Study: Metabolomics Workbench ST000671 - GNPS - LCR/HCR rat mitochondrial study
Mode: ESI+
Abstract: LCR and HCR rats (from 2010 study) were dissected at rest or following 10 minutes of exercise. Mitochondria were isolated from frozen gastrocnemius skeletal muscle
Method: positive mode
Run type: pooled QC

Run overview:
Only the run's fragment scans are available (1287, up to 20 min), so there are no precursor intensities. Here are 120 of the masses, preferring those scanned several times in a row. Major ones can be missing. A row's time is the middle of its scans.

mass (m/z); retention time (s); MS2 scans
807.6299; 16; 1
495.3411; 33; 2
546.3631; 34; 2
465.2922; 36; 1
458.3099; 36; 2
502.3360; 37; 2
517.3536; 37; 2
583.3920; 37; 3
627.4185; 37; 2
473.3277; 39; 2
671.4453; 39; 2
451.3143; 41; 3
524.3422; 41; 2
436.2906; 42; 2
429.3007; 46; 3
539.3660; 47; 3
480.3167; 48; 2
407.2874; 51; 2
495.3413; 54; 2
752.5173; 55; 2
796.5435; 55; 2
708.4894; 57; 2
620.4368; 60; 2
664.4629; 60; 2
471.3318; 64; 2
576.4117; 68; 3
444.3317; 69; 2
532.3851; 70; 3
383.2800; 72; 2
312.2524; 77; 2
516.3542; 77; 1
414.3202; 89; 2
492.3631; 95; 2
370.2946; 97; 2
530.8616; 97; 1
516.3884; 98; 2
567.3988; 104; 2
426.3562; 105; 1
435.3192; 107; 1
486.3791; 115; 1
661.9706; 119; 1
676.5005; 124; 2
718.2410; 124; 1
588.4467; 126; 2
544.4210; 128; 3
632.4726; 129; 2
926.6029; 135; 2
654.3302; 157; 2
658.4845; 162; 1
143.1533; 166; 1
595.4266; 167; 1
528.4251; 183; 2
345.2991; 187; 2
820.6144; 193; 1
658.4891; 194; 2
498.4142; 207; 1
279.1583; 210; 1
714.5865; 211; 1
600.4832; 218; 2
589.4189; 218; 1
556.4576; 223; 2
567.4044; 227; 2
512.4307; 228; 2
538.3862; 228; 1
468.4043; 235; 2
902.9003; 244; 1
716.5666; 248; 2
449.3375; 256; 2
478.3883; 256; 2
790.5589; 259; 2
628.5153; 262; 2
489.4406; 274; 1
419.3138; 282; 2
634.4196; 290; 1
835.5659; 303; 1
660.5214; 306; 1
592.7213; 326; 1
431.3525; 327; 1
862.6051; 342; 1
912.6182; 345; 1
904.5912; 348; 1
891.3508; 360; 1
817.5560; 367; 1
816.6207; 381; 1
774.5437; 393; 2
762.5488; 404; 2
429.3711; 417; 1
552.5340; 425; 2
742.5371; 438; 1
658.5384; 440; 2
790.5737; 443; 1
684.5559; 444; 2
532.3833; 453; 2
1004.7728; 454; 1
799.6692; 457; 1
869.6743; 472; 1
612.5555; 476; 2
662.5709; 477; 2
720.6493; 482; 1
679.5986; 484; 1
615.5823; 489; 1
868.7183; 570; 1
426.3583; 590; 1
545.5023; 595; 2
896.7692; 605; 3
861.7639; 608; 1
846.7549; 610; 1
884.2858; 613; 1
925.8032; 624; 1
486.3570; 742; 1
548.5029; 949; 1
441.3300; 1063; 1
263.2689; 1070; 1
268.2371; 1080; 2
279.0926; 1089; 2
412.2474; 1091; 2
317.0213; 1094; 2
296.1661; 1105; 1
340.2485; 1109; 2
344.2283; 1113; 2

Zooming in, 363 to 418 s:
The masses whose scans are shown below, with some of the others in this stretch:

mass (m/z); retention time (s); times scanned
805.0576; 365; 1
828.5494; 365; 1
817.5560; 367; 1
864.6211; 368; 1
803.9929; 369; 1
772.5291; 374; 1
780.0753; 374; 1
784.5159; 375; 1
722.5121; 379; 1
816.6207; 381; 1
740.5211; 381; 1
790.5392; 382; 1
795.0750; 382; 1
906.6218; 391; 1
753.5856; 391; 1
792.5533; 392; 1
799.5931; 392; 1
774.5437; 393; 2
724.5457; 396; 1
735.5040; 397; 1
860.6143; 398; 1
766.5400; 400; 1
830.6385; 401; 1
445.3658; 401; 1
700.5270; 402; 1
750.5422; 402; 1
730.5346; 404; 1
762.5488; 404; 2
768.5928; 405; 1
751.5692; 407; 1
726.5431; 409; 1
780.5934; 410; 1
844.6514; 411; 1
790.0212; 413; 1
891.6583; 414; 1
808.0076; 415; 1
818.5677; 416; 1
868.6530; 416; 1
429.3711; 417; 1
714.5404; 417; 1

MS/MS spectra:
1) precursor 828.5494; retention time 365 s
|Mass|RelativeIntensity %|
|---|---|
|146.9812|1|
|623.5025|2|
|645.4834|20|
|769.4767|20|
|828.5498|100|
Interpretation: Likely formula C46H80NO8P ([M+Na]+, ion C46H80NNaO8P+). Likely class: Glycerophospholipids.
Annotated peaks: 828.5498: precursor | 769.4767: C43H71NaO8P+ (C3H9N lost)

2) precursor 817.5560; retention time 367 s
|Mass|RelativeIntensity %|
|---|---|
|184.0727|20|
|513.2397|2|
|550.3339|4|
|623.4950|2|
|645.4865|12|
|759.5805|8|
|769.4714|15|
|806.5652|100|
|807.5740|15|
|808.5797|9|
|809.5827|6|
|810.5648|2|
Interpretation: Best ion formula, uncertain: C45H80NNaO8P+. The selected precursor is its M+1 isotope peak.

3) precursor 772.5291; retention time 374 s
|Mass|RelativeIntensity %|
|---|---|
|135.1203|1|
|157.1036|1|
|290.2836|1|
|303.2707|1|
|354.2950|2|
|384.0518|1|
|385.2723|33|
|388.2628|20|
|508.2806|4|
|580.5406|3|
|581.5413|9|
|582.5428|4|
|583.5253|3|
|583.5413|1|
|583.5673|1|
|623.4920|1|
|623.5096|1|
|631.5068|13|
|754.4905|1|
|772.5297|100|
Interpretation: Likely formula C45H74NO7P ([M+H]+, ion C45H75NO7P+). Likely class: Glycerophospholipids.
Annotated peaks: 772.5297: precursor | 508.2806: C27H43NO6P+

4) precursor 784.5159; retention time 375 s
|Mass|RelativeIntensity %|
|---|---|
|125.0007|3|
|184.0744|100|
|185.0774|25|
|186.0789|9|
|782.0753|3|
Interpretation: Tentatively the lipid PC 34:5;O2 (C42H74NO10P, [M+H]+).
Annotated peaks: 184.0744: C5H15NO4P+

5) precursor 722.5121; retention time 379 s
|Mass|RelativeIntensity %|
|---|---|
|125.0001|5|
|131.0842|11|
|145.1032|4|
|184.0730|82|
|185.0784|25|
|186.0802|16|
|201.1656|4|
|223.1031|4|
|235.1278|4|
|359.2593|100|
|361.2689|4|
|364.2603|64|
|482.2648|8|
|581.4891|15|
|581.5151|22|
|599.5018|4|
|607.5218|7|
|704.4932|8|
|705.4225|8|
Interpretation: Ion formula C41H73NO7P+; adduct and structure open. Likely class: Glycerophospholipids.
Annotated peaks: 607.5218: C38H72O3P+ | 482.2648: C25H41NO6P+ | 364.2603: C18H39NO4P+ | 359.2593: C23H35O3+ | 184.0730: C5H15NO4P+ | 125.0001: C2H6O4P+

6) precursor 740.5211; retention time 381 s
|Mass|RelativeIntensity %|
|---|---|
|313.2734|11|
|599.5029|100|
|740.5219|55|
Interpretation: Ion formula C41H75NO8P+; adduct and structure open. Likely class: Glycerophospholipids.
Annotated peaks: 740.5219: precursor | 599.5029: C39H67O4+ | 313.2734: C19H37O3+

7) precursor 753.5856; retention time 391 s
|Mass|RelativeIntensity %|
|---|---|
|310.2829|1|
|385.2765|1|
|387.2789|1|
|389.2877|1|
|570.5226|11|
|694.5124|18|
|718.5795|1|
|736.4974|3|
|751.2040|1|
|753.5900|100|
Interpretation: [M+Na]+ of SM 36:1;O2, C41H83N2O6P.
Annotated peaks: 753.5900: precursor | 694.5124: C38H74NNaO6P+ (C3H9N lost)

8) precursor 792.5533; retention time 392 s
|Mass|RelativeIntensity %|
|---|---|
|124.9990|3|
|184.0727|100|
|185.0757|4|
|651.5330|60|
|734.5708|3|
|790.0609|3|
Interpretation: Best ion formula, uncertain: C45H79NO8P+. Likely class: Glycerophospholipids. A better scan would help confirm this.
Annotated peaks: 184.0727: C5H15NO4P+

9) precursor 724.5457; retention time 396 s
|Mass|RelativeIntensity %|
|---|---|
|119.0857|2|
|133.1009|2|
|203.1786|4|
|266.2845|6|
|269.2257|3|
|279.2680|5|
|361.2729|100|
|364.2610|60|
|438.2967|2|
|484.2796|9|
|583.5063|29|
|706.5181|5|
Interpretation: Ranked ion formulas (unconfirmed): C40H74N3O8+ 0.26.

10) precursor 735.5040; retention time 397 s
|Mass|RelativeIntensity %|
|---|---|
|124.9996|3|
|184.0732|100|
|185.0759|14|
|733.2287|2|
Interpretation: Likely the lipid SM 36:7;O3 (C41H71N2O7P, [M+H]+).
Annotated peaks: 184.0732: C5H15NO4P+

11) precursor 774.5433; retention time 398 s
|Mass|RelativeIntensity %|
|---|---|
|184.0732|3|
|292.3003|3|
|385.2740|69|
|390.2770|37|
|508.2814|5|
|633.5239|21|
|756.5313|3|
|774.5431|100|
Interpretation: Likely formula C45H76NO7P ([M+H]+, ion C45H77NO7P+). Likely class: Glycerophospholipids.
Annotated peaks: 774.5431: precursor | 756.5313: C45H75NO6P+ (H2O lost) | 633.5239: C43H69O3+ | 508.2814: C27H43NO6P+ | 390.2770: C20H41NO4P+ | 184.0732: C5H15NO4P+

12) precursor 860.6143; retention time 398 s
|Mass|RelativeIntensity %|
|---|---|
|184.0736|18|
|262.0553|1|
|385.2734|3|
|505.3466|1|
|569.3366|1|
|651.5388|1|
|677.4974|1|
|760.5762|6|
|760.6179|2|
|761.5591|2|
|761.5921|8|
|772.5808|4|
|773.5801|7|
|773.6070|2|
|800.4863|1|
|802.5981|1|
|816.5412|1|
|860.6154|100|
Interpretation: [M+H]+ of PC 42:7, C50H86NO8P (rule-based lipid annotation). Sum composition; the individual chains are not resolved.
Annotated peaks: 860.6154: precursor | 505.3466: C30H50O4P+ | 184.0736: C5H15NO4P+

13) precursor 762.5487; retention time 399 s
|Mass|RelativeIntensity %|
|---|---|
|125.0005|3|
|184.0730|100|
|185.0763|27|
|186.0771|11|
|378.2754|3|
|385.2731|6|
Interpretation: Best ion formula, uncertain: C44H77NO7P+. Likely class: Glycerophospholipids.
Annotated peaks: 184.0730: C5H15NO4P+

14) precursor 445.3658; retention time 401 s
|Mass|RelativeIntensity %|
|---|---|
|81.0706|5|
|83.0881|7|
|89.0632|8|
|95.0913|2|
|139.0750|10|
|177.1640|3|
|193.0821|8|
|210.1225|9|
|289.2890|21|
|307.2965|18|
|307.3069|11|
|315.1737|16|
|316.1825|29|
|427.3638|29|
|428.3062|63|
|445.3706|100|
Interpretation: Best ion formula, uncertain: C29H49O3+. This spectrum alone may not be enough to confirm it.

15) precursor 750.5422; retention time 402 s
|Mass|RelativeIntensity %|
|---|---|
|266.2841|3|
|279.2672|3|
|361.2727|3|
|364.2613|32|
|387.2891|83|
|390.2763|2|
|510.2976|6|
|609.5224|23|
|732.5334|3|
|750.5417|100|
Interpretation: Likely formula C43H76NO7P ([M+H]+, ion C43H77NO7P+). Likely class: Glycerophospholipids.
Annotated peaks: 750.5417: precursor | 510.2976: C27H45NO6P+ | 387.2891: C25H39O3+ | 364.2613: C18H39NO4P+ | 361.2727: C23H37O3+ | 266.2841: C18H36N+

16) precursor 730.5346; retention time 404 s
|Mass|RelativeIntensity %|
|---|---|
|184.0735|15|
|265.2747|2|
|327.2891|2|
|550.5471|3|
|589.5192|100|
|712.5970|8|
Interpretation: Ion formula C40H77NO8P+; adduct and structure open. Likely class: Glycerophospholipids.
Annotated peaks: 589.5192: C38H69O4+ | 184.0735: C5H15NO4P+

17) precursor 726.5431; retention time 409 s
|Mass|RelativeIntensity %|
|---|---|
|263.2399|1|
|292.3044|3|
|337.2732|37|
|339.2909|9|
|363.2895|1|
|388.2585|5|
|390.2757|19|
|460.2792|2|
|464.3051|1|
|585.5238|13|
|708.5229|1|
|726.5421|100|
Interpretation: [M+H]+ of PE O-36:4, C41H76NO7P.
Annotated peaks: 726.5421: precursor | 585.5238: C39H69O3+ | 390.2757: C20H41NO4P+ | 339.2909: C21H39O3+ | 337.2732: C21H37O3+

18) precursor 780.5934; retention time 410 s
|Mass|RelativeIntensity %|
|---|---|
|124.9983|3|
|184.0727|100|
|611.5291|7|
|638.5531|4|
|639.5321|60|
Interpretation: Precursor ion composition C45H83NO7P+; no structure assigned.
Annotated peaks: 184.0727: C5H15NO4P+

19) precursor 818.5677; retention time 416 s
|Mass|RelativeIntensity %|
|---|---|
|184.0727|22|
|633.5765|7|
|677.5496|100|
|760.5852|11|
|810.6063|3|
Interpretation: Ion formula C47H81NO8P+; adduct and structure open.

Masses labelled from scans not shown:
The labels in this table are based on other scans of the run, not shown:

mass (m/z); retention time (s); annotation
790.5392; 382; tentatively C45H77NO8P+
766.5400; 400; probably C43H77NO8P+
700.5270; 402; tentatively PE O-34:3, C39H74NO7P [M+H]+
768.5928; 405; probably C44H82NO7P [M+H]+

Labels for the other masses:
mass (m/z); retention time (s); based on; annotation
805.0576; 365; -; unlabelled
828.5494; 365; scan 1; probably C46H80NO8P [M+Na]+
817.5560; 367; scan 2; perhaps an isotope peak of C45H80NNaO8P+
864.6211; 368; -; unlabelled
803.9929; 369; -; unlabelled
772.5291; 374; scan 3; probably C45H74NO7P [M+H]+
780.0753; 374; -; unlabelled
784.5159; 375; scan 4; tentatively PC 34:5;O2, C42H74NO10P [M+H]+
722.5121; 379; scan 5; C41H73NO7P+
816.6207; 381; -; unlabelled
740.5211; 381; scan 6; C41H75NO8P+
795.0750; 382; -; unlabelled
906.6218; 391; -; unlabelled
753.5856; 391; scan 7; SM 36:1;O2, C41H83N2O6P [M+Na]+
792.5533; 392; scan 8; tentatively C45H79NO8P+
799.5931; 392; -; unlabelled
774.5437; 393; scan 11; probably C45H76NO7P [M+H]+
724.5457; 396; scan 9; unlabelled
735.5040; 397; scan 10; likely SM 36:7;O3, C41H71N2O7P [M+H]+
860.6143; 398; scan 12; PC 42:7, C50H86NO8P [M+H]+
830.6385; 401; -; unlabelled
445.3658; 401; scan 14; tentatively C29H49O3+
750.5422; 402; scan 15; probably C43H76NO7P [M+H]+
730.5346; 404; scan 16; C40H77NO8P+
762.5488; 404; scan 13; tentatively C44H77NO7P+
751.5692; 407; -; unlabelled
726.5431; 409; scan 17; PE O-36:4, C41H76NO7P [M+H]+
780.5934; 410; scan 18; C45H83NO7P+
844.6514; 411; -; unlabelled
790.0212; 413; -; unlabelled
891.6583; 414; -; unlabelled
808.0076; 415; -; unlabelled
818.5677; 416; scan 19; probably C47H81NO8P+
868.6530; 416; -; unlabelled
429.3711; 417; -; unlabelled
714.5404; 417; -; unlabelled